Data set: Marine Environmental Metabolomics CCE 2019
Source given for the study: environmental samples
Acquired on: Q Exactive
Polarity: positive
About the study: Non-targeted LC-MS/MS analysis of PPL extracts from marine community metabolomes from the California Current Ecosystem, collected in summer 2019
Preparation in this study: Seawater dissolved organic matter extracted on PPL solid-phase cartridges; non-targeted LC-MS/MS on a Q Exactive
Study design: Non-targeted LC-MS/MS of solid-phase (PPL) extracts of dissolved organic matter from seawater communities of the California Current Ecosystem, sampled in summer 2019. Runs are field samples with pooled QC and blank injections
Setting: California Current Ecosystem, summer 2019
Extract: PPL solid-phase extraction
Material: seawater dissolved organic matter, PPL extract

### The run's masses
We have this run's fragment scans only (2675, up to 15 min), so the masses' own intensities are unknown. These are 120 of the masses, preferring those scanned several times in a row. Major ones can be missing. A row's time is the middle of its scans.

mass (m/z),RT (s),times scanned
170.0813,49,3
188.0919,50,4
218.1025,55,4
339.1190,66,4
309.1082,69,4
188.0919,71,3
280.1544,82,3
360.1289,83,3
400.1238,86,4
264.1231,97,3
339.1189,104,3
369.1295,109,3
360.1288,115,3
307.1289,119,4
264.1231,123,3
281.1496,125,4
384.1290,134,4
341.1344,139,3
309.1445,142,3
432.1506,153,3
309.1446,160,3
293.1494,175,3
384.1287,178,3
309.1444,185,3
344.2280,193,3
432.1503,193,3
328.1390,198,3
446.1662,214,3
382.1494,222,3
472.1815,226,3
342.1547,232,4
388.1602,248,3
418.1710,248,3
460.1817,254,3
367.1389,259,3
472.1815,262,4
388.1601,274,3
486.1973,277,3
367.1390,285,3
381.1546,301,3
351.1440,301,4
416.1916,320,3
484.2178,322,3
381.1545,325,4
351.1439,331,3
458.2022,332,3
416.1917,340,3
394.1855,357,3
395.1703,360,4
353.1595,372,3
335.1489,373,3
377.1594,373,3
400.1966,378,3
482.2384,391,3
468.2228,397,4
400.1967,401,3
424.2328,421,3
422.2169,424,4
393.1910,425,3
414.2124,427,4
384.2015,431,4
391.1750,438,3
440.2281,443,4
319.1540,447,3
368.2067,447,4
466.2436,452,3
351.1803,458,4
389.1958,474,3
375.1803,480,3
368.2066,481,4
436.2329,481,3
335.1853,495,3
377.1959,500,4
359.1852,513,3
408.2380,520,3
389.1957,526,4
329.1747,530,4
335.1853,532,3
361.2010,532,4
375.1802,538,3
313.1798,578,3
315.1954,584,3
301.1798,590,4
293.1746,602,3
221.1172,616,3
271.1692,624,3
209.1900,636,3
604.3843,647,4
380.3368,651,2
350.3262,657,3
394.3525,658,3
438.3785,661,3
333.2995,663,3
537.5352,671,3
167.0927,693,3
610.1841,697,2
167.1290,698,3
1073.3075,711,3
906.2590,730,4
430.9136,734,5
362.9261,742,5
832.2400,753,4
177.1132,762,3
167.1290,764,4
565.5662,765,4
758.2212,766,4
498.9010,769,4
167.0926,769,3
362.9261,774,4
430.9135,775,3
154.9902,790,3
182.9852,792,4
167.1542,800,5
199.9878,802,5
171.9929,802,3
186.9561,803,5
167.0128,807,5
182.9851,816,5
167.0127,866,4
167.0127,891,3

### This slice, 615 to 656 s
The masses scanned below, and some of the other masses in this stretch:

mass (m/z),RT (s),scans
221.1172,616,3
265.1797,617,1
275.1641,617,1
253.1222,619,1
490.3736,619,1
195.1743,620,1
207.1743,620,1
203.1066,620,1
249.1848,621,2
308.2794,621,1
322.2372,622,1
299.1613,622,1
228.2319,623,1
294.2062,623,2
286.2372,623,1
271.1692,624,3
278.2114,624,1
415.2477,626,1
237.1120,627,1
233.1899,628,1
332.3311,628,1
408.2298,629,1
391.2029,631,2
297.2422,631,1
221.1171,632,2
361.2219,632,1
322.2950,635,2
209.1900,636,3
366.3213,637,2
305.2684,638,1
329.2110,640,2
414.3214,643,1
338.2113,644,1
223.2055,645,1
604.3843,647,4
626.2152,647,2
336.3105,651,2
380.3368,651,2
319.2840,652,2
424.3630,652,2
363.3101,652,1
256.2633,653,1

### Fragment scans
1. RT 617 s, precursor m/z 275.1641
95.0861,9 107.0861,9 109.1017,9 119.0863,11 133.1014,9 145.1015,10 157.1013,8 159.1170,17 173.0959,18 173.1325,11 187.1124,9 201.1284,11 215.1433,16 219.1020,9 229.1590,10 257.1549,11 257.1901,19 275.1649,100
Composition C17H23O3+; not identified further. Estimated probability 1.00.
Peaks: m/z 95.0861 C7H11+; m/z 107.0861 C8H11+; m/z 109.1017 C8H13+; m/z 119.0863 C9H11+; m/z 133.1014 C10H13+; m/z 159.1170 C12H15+; m/z 173.1325 C13H17+; m/z 187.1124 C13H15O+ loss of C4H8O2; m/z 201.1284 C14H17O+ loss of C3H6O2; m/z 215.1433 C15H19O+ loss of C2H4O2; m/z 219.1020 C13H15O3+ loss of C4H8; m/z 229.1590 C16H21O+ loss of CH2O2; m/z 257.1549 C17H21O2+ loss of H2O; m/z 275.1649 C17H23O3+ precursor

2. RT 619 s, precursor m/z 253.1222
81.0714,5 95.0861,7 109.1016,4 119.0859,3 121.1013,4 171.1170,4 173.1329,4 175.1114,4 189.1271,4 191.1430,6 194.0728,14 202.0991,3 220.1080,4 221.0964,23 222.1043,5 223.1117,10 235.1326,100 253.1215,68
Neutral losses: CH4O to 221.0964. Small ions: 95.0861 C7H11+.

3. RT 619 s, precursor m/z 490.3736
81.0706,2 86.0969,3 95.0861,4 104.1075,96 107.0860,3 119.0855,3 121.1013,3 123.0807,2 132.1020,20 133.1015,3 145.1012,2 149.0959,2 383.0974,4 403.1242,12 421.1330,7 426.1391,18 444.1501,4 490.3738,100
Likely LDGCC 16:0, CCCCCCCCCCCCCCCC(=O)OCC(O)COC(OCC[N+](C)(C)C)C(=O)[O-] or a close isomer (C26H51NO7, [M+H]+). Estimated probability 0.76.
Peaks: m/z 95.0861 C7H11+; m/z 104.1075 C5H14NO+; m/z 132.1020 C6H14NO2+; m/z 490.3738 C26H52NO7+ precursor

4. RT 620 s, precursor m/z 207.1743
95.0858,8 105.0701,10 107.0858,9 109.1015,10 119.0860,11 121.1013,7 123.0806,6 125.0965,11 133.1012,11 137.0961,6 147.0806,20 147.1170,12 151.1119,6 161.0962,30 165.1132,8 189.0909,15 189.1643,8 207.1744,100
C14H23O+; most likely C14H22O as [M+H]+. No structure assigned. Estimated probability 0.96.
Peaks: m/z 95.0858 C7H11+; m/z 105.0701 C8H9+; m/z 107.0858 C8H11+; m/z 109.1015 C8H13+ loss of C6H10O; m/z 119.0860 C9H11+ loss of C5H12O; m/z 121.1013 C9H13+ loss of C5H10O; m/z 123.0806 C8H11O+ loss of C6H12; m/z 125.0965 C8H13O+ loss of C6H10; m/z 133.1012 C10H13+ loss of C4H10O; m/z 137.0961 C9H13O+ loss of C5H10; m/z 147.1170 C11H15+ loss of C3H8O; m/z 151.1119 C10H15O+ loss of C4H8; m/z 189.1643 C14H21+ loss of H2O; m/z 207.1744 C14H23O+ precursor

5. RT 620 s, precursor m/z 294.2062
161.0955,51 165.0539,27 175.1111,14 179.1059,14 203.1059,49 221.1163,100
Composition C17H28NO3+; not identified further. This scan alone may not settle the call.

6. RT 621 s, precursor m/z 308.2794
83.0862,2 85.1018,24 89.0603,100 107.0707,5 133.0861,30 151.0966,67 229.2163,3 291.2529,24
[M+NH4]+ of C16H34O4; a weak lead is 2-[2-(2-decoxyethoxy)ethoxy]ethanol, CCCCCCCCCCOCCOCCOCCO or something close to it. Estimated probability 0.56. Class: Organooxygen compounds.
Peaks: m/z 85.1018 C6H13+; m/z 107.0707 C4H11O3+; m/z 151.0966 C6H15O4+; m/z 291.2529 C16H35O4+ loss of NH3

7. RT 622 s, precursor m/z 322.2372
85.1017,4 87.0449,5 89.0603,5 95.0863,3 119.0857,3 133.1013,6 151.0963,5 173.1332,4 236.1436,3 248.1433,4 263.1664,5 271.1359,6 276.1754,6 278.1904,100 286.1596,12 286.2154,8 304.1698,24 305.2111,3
C19H32NO3+; most likely C19H28O3 as [M+NH4]+. No structure assigned. Some main peaks are unassigned, so the spectrum may be mixed.

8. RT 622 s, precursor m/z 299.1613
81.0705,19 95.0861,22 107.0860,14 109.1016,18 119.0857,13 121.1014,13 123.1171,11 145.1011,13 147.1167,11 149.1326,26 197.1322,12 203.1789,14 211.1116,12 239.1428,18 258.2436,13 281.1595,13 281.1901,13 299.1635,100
Tentative composition C17H24NaO3+. Estimated probability 0.75.
Peaks: m/z 81.0705 C6H9+; m/z 95.0861 C7H11+; m/z 107.0860 C8H11+; m/z 109.1016 C8H13+; m/z 119.0857 C9H11+; m/z 121.1014 C9H13+; m/z 123.1171 C9H15+; m/z 147.1167 C11H15+; m/z 149.1326 C11H17+; m/z 197.1322 C15H17+; m/z 211.1116 C15H15O+; m/z 239.1428 C17H19O+; m/z 299.1635 C17H24NaO3+ precursor

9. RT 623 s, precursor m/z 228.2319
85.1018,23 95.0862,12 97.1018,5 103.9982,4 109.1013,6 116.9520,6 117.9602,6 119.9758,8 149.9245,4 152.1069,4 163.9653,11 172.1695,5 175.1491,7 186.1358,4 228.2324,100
C14H30NO+; most likely C14H29NO as [M+H]+. No structure assigned.

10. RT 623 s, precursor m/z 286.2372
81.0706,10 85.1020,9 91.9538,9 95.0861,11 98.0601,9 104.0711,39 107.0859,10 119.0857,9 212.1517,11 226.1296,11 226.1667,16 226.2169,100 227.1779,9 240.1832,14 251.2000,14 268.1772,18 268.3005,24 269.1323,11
Tentative composition C16H32NO3+. Estimated probability 0.81.
Peaks: m/z 81.0706 C6H9+; m/z 85.1020 C6H13+; m/z 95.0861 C7H11+; m/z 98.0601 C5H8NO+; m/z 104.0711 C4H10NO2+; m/z 107.0859 C8H11+; m/z 119.0857 C9H11+; m/z 226.2169 C14H28NO+ loss of C2H4O2

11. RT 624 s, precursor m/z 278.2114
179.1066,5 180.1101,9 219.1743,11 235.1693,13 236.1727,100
Tentative composition C17H28NO2+.

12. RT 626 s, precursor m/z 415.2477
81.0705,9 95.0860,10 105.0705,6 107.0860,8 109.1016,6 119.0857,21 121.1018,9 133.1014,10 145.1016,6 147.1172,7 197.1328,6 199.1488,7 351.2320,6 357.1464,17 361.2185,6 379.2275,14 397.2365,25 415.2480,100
Composition C25H35O5+; not identified further. Estimated probability 0.99.
Peaks: m/z 81.0705 C6H9+; m/z 95.0860 C7H11+; m/z 105.0705 C8H9+; m/z 107.0860 C8H11+; m/z 109.1016 C8H13+; m/z 119.0857 C9H11+; m/z 121.1018 C9H13+; m/z 133.1014 C10H13+; m/z 147.1172 C11H15+; m/z 197.1328 C15H17+; m/z 199.1488 C15H19+; m/z 351.2320 C24H31O2+ loss of CH2O2 + H2O; m/z 361.2185 C25H29O2+ loss of 3 H2O; m/z 379.2275 C25H31O3+ loss of 2 H2O; m/z 415.2480 C25H35O5+ precursor

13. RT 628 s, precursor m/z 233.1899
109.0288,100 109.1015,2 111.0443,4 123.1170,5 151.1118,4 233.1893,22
Composition C16H25O+; not identified further. Some main peaks are unassigned, so the spectrum may be mixed.

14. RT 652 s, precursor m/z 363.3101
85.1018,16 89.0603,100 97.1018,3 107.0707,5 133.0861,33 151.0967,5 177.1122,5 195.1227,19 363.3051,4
Composition C20H43O5+; not identified further. Estimated probability 1.00. Class: Organooxygen compounds.
Peaks: m/z 85.1018 C6H13+; m/z 107.0707 C4H11O3+; m/z 151.0967 C6H15O4+; m/z 195.1227 C8H19O5+

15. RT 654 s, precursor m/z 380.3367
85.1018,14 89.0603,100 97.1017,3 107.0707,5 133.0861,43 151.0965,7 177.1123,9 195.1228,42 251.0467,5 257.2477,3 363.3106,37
Likely 3,6,9,12-Tetraoxatetracosan-1-ol, CCCCCCCCCCCCOCCOCCOCCOCCO or a close isomer (C20H42O5, [M+NH4]+). Estimated probability 0.83. Class: Organooxygen compounds.
Peaks: m/z 85.1018 C6H13+; m/z 107.0707 C4H11O3+; m/z 151.0965 C6H15O4+; m/z 195.1228 C8H19O5+; m/z 363.3106 C20H43O5+ loss of NH3

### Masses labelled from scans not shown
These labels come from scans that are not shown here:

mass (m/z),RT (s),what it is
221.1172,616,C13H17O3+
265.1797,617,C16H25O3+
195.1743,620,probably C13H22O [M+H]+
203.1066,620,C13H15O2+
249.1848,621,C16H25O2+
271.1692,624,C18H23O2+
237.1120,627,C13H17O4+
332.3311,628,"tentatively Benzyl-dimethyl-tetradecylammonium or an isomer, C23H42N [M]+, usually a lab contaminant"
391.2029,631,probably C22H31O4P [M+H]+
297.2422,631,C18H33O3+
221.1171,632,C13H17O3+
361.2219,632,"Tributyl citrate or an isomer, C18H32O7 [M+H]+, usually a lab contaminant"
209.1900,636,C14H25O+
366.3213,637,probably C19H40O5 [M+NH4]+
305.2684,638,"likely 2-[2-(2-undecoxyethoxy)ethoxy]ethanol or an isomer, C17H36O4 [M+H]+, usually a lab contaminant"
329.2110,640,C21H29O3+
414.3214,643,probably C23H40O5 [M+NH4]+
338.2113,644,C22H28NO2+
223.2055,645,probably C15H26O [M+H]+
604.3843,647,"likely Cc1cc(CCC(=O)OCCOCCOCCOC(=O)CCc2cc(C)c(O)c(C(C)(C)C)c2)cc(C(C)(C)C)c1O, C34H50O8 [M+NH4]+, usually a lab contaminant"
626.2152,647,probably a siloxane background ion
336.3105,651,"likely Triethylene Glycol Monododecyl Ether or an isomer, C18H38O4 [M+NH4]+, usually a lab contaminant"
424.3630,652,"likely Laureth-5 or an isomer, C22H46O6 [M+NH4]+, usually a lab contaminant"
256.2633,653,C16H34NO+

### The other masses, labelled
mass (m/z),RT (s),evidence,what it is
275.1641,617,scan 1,C17H23O3+
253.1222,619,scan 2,unknown
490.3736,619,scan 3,"likely LDGCC 16:0 or an isomer, C26H51NO7 [M+H]+"
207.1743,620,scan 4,probably C14H22O [M+H]+
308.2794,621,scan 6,"tentatively 2-[2-(2-decoxyethoxy)ethoxy]ethanol or an isomer, C16H34O4 [M+NH4]+, usually a lab contaminant"
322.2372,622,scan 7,probably C19H28O3 [M+NH4]+ (the spectrum may be mixed)
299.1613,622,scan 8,tentatively C17H24NaO3+
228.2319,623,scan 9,probably C14H29NO [M+H]+
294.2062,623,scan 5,probably C17H28NO3+
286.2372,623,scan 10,tentatively C16H32NO3+
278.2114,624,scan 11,tentatively C17H28NO2+
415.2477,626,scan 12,C25H35O5+
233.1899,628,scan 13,probably C16H25O+ (the spectrum may be mixed)
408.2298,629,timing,probably [M+NH4]+ of the molecule that gives 391.2029 (C22H31O4P)
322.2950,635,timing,"probably [M+NH4]+ of the molecule that gives 305.2684 (likely 2-[2-(2-undecoxyethoxy)ethoxy]ethanol or an isomer), usually a lab contaminant"
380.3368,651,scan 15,"likely 3,6,9,12-Tetraoxatetracosan-1-ol or an isomer, C20H42O5 [M+NH4]+, usually a lab contaminant"
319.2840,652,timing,"probably [M+H]+ of the molecule that gives 336.3105 (likely Triethylene Glycol Monododecyl Ether or an isomer), usually a lab contaminant"
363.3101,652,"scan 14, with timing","probably [M+H]+ of the molecule that gives 380.3368 (likely 3,6,9,12-Tetraoxatetracosan-1-ol or an isomer), usually a lab contaminant"

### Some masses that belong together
- At 631 s, 2 masses probably come from one molecule, C22H31O4P: 391.2029 [M+H]+ and 408.2298 [M+NH4]+.
- At 638 s, 2 masses probably come from one molecule, likely 2-[2-(2-undecoxyethoxy)ethoxy]ethanol or an isomer (C17H36O4), usually a lab contaminant: 305.2684 [M+H]+ and 322.2950 [M+NH4]+.
- At 651 s, 2 masses probably come from one molecule, likely Triethylene Glycol Monododecyl Ether or an isomer (C18H38O4), usually a lab contaminant: 336.3105 [M+NH4]+ and 319.2840 [M+H]+.
- At 651 s, 2 masses probably come from one molecule, likely 3,6,9,12-Tetraoxatetracosan-1-ol or an isomer (C20H42O5), usually a lab contaminant: 380.3368 [M+NH4]+ and 363.3101 [M+H]+.